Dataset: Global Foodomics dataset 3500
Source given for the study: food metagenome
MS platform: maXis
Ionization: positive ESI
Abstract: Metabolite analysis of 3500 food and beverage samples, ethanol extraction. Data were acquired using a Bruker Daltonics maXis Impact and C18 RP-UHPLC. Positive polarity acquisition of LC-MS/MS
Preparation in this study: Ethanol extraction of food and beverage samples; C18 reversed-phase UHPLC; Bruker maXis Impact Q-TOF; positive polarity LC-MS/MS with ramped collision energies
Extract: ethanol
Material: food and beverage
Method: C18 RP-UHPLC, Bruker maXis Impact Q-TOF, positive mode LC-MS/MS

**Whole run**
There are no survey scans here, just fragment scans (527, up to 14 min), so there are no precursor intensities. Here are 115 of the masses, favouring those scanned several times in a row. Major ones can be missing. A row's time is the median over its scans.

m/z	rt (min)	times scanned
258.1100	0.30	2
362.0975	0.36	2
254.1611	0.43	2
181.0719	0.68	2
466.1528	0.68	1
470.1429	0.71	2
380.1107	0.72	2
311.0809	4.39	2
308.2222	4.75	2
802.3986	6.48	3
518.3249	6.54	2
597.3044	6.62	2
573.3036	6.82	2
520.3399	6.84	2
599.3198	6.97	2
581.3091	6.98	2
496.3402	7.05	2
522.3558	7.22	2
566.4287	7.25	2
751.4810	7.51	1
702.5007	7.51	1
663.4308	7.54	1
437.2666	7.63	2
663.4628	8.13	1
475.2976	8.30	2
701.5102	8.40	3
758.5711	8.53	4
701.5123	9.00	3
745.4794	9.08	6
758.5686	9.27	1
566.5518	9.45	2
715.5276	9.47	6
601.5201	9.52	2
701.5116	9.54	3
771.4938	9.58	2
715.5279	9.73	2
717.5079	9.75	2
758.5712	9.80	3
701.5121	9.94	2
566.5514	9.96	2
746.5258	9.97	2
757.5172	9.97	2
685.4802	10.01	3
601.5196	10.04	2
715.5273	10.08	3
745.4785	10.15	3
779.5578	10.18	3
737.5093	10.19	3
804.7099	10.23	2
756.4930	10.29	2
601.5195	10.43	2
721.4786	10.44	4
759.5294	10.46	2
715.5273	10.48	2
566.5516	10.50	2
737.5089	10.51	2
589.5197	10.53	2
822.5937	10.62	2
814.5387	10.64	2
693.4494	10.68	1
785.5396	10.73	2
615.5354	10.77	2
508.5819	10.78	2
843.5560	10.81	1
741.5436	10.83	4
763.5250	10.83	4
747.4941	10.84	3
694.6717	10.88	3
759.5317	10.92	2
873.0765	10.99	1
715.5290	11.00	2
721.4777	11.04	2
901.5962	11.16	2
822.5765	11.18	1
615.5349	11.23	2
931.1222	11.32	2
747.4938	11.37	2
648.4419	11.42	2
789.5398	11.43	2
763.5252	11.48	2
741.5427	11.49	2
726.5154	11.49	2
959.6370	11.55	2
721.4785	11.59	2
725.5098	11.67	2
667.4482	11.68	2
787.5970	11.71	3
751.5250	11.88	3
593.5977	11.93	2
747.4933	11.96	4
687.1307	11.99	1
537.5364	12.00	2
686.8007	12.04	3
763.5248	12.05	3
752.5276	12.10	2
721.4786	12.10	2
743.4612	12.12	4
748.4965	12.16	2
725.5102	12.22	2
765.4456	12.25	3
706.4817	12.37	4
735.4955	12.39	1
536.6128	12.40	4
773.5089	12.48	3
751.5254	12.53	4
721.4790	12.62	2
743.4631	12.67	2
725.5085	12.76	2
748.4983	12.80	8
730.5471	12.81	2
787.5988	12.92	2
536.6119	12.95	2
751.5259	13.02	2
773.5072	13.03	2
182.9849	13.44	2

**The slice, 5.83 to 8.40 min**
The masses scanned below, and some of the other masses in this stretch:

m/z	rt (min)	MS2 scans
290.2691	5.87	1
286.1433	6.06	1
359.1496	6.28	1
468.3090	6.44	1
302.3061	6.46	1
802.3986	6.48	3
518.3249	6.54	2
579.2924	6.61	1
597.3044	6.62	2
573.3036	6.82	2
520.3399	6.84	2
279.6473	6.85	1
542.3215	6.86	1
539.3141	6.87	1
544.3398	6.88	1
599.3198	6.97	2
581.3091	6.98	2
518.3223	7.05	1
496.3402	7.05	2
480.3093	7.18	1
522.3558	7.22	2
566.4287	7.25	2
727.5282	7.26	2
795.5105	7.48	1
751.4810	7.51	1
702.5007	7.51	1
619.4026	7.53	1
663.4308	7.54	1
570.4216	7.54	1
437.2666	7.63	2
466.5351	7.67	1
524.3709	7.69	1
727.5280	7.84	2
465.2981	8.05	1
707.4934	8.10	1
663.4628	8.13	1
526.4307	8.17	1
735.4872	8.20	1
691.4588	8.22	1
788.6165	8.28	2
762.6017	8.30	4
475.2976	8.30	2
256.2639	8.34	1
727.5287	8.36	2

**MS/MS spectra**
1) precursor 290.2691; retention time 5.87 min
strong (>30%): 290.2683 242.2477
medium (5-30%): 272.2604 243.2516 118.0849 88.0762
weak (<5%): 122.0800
C16H36NO3+; most likely C16H35NO3 as [M+H]+. No structure assigned. Class: Organonitrogen compounds.
Candidates for C16H35NO3 [M+H]+, with the chance of each:
- N,N-bis(2-hydroxyethyl)dodecan-1-amine oxide, CCCCCCCCCCCC[N+]([O-])(CCO)CCO: 0.46
- something else: 0.54
Peaks:
- 290.2683: precursor
- 242.2477: C15H32NO+ (CH4O2 lost)
- 88.0762: C4H10NO+

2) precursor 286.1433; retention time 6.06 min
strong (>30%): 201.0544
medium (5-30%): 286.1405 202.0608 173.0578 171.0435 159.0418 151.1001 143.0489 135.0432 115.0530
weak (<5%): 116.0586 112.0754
Tentative composition C17H20NO3+. This scan alone may not settle the call.
Peaks:
- 286.1405: precursor
- 201.0544: C12H9O3+ (C5H11N lost)
- 171.0435: C11H7O2+
- 143.0489: C10H7O+
- 135.0432: C8H7O2+
- 112.0754: C6H10NO+

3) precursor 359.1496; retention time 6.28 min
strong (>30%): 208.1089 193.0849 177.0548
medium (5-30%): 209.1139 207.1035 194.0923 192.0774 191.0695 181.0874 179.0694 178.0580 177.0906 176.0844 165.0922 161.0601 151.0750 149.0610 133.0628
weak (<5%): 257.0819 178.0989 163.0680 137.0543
C20H23O6+; most likely C20H22O6 as [M+H]+. No structure assigned.
Candidates for C20H22O6 [M+H]+, with the chance of each:
- COc1cc(C2Oc3cc(C(C)=O)ccc3OC2C)cc(OC)c1OC (in silico): 0.15
- something else: 0.85
Peaks:
- 208.1089: C12H16O3+•
- 193.0849: C11H13O3+
- 191.0695: C11H11O3+
- 179.0694: C10H11O3+
- 177.0906: C11H13O2+
- 177.0548: C10H9O3+
- 161.0601: C10H9O2+
- 151.0750: C9H11O2+

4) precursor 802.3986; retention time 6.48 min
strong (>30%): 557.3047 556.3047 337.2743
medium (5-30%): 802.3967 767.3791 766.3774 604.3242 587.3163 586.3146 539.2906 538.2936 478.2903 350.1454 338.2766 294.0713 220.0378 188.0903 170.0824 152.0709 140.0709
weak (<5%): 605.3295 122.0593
Precursor loses 2 H2O to 766.3774. Low-mass fragments fit 152.0709 C8H10NO2+, 140.0709 C7H10NO2+. No formula scored well. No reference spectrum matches.

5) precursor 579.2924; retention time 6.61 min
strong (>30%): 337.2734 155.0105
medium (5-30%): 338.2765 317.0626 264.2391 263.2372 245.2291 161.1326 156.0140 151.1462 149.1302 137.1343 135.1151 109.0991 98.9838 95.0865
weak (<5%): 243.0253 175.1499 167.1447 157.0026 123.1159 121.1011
Tentative composition C27H48O11P+. Class: Glycerophospholipids.
Peaks:
- 337.2734: C21H37O3+
- 317.0626: C9H18O10P+
- 263.2372: C18H31O+
- 243.0253: C6H12O8P+
- 161.1326: C12H17+
- 155.0105: C3H8O5P+
- 121.1011: C9H13+
- 98.9838: H4O4P+

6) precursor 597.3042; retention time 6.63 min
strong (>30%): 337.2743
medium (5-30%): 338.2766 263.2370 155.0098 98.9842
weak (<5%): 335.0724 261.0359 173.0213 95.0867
Tentatively the lipid LPI 18:2 (C27H49O12P, [M+H]+).
Peaks:
- 337.2743: C21H37O3+
- 263.2370: C18H31O+
- 261.0359: C6H14O9P+
- 173.0213: C3H10O6P+
- 155.0098: C3H8O5P+
- 98.9842: H4O4P+

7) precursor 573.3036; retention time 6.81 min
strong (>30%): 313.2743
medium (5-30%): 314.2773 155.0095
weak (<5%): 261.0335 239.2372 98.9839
Likely the lipid LPI 16:0 (C25H49O12P, [M+H]+).
Peaks:
- 313.2743: C19H37O3+
- 239.2372: C16H31O+
- 155.0095: C3H8O5P+

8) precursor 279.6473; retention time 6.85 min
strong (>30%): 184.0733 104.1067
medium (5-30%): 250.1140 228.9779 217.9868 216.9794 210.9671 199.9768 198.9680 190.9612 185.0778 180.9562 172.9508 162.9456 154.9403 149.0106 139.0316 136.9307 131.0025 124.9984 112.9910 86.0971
Likely inorganic or metal-containing ion. This scan alone may not settle the call.

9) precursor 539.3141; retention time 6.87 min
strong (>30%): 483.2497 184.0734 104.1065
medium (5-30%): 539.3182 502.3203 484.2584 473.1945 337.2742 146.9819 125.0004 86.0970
Precursor loses C4H8 to 483.2497. Low-mass fragments fit 104.1065 C5H14NO+, 86.0970 C5H12N+. No formula scored well. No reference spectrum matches.

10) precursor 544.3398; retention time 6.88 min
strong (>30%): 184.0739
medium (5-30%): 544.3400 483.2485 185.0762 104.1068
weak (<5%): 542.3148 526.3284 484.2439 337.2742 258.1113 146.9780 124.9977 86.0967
Likely the lipid LPC 20:4 (C28H50NO7P, [M+H]+).
Peaks:
- 544.3400: precursor
- 184.0739: C5H15NO4P+
- 104.1068: C5H14NO+
- 86.0967: C5H12N+

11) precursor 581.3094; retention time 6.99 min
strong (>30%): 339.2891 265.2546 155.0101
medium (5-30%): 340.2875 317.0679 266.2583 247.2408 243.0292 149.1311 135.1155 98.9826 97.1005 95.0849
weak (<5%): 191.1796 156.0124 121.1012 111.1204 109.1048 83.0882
Tentatively the lipid LPI 18:1 (C27H51O12P, [M+H-H2O]+).
Peaks:
- 339.2891: C21H39O3+
- 243.0292: C13H7O5+
- 155.0101: C3H8O5P+
- 121.1012: C9H13+
- 97.1005: C7H13+
- 95.0849: C7H11+

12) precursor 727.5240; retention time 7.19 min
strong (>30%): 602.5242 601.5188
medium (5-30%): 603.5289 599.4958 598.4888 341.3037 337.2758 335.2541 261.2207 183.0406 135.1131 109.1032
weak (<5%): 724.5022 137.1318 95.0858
[M+H]+ of C41H75O8P; a weak lead is CCCCCC=CCC=CCCCCCCCC(=O)OC(COC(=O)CCCCCCCC=CCCCCCCCC)COP(=O)(O)OCC or something close to it.
Peaks:
- 601.5188: C39H69O4+
- 341.3037: C21H41O3+
- 261.2207: C18H29O+
- 137.1318: C10H17+
- 95.0858: C7H11+

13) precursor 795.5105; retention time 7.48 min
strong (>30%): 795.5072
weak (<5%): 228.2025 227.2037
Tentative composition C38H76NaO15+. Another ion of the same compound would help confirm this.

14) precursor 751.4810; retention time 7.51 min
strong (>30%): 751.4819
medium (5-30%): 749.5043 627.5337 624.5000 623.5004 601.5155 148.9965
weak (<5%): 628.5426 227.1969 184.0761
Tentative composition C36H72NaO14+. Another ion of the same compound would help confirm this.

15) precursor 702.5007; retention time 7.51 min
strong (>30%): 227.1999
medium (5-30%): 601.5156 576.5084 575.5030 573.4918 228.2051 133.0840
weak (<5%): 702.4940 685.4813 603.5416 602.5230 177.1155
Tentative composition C34H72NO13+. This spectrum alone may not be enough to confirm it.
Peaks:
- 702.4940: precursor
- 227.1999: C14H27O2+

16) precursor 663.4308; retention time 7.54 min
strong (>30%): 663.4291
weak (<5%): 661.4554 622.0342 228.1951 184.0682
Tentative composition C32H64NaO12+. Another ion of the same compound would help confirm this.

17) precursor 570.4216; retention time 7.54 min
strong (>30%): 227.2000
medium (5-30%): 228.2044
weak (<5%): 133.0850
[M+NH4]+ of C28H56O10; probably CCCCCCCCCCCC(=O)OCCOCCOCCOCCOCCOCCOCCOCCO or a near isomer. Class: Fatty Acyls.
Peaks:
- 227.2000: C14H27O2+
- 133.0850: C6H13O3+

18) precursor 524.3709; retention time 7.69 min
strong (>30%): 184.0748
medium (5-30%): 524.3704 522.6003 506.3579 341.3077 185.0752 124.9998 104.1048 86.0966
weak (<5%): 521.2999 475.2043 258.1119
Ion formula C26H55NO7P+; adduct and structure open. Class: Glycerophospholipids.
Peaks:
- 524.3704: precursor
- 184.0748: C12H10NO+
- 124.9998: C2H6O4P+
- 86.0966: C5H12N+

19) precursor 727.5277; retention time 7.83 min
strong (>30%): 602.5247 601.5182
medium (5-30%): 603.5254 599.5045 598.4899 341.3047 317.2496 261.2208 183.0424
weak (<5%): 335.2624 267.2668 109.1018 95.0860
C41H76O8P+; most likely C41H75O8P as [M+H]+. No structure assigned. Class: Glycerophospholipids.
Peaks:
- 602.5247: C39H70O4+•
- 601.5182: C39H69O4+
- 599.5045: C39H67O4+
- 341.3047: C21H41O3+
- 261.2208: C18H29O+
- 183.0424: C5H12O5P+

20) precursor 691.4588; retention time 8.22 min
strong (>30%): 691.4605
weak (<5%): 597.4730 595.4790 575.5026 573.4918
Tentative composition C34H68NaO12+. Another ion of the same compound would help confirm this.

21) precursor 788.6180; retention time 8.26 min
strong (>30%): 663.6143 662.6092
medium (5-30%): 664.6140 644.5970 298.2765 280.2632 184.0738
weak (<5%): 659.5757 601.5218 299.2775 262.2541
Tentatively the lipid PC 36:1 (C44H86NO8P, [M+H]+).
Peaks:
- 662.6092: C42H80NO4+
- 644.5970: C42H78NO3+
- 280.2632: C18H34NO+
- 184.0738: C5H15NO4P+

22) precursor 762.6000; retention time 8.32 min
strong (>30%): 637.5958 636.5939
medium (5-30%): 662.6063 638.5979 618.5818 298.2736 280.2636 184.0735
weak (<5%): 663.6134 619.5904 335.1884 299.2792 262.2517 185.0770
Tentative composition C42H85NO8P+. This spectrum alone may not be enough to confirm it.
Peaks:
- 662.6063: C42H80NO4+
- 636.5939: C40H78NO4+
- 618.5818: C40H76NO3+
- 298.2736: C18H36NO2+
- 280.2636: C18H34NO+
- 262.2517: C18H32N+
- 184.0735: C5H15NO4P+

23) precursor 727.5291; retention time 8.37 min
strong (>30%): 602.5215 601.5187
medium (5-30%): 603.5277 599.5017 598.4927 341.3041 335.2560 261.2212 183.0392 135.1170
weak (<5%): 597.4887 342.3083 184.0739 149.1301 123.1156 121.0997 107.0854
C41H76O8P+; most likely C41H75O8P as [M+H]+. No structure assigned. Class: Glycerophospholipids.
Peaks:
- 601.5187: C39H69O4+
- 599.5017: C39H67O4+
- 341.3041: C21H41O3+
- 261.2212: C18H29O+
- 135.1170: C10H15+

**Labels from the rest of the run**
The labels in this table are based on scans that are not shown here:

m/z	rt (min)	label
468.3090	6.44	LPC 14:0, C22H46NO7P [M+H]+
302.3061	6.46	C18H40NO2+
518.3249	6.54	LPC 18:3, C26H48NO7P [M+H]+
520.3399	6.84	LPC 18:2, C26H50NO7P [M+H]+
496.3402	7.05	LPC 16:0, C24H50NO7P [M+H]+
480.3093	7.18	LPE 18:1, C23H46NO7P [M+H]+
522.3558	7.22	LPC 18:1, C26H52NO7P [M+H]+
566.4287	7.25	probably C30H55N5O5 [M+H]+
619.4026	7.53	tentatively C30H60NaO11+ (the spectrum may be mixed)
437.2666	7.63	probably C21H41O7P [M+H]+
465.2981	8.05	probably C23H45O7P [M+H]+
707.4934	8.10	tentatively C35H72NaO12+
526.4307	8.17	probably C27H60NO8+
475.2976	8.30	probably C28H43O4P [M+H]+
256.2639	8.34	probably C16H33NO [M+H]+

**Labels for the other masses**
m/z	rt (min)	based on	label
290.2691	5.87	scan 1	probably C16H35NO3 [M+H]+
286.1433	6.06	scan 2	tentatively C17H20NO3+
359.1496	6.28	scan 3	probably C20H22O6 [M+H]+
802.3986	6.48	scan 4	unlabelled
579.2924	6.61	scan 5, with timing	probably [M+H-H2O]+ of the molecule that gives 597.3044 (tentatively LPI 18:2)
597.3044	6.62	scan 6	tentatively LPI 18:2, C27H49O12P [M+H]+
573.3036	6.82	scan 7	likely LPI 16:0, C25H49O12P [M+H]+
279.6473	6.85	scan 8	probably an inorganic or metal-containing ion
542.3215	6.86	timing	probably [M+Na]+ of the molecule that gives 520.3399 (LPC 18:2)
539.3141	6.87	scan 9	unlabelled
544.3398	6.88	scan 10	likely LPC 20:4, C28H50NO7P [M+H]+
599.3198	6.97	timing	probably [M+H]+ of the molecule that gives 581.3091 (tentatively LPI 18:1)
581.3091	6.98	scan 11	tentatively LPI 18:1, C27H51O12P [M+H-H2O]+
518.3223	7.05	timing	probably [M+Na]+ of the molecule that gives 496.3402 (LPC 16:0)
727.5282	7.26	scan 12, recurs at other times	tentatively CCCCCC=CCC=CCCCCCCCC(=O)OC(COC(=O)CCCCCCCC=CCCCCCCCC)COP(=O)(O)OCC or an isomer, C41H75O8P [M+H]+ (perhaps background, or a peak's tail)
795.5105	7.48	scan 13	tentatively C38H76NaO15+
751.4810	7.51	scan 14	tentatively C36H72NaO14+
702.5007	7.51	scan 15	tentatively C34H72NO13+
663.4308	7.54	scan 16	tentatively C32H64NaO12+
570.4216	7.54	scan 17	likely CCCCCCCCCCCC(=O)OCCOCCOCCOCCOCCOCCOCCOCCO or an isomer, C28H56O10 [M+NH4]+, usually a lab contaminant
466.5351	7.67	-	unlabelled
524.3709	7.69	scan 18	C26H55NO7P+
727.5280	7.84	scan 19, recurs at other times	probably C41H75O8P [M+H]+ (perhaps background, or a peak's tail)
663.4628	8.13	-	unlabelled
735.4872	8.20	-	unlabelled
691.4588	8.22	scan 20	tentatively C34H68NaO12+
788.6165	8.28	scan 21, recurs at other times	tentatively PC 36:1, C44H86NO8P [M+H]+ (perhaps background, or a peak's tail)
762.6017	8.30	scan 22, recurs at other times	tentatively C42H85NO8P+ (perhaps background, or a peak's tail)
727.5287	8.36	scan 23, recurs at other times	probably C41H75O8P [M+H]+ (perhaps background, or a peak's tail)

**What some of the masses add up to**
- At 6.62 min, 2 masses probably come from one molecule, tentatively LPI 18:2 (C27H49O12P): 597.3044 [M+H]+ and 579.2924 [M+H-H2O]+.
- At 6.84 min, 2 masses probably come from one molecule, LPC 18:2 (C26H50NO7P): 520.3399 [M+H]+ and 542.3215 [M+Na]+.
- At 6.98 min, 2 masses probably come from one molecule, tentatively LPI 18:1 (C27H51O12P): 581.3091 [M+H-H2O]+ and 599.3198 [M+H]+.
- At 7.05 min, 2 masses probably come from one molecule, LPC 16:0 (C24H50NO7P): 496.3402 [M+H]+ and 518.3223 [M+Na]+.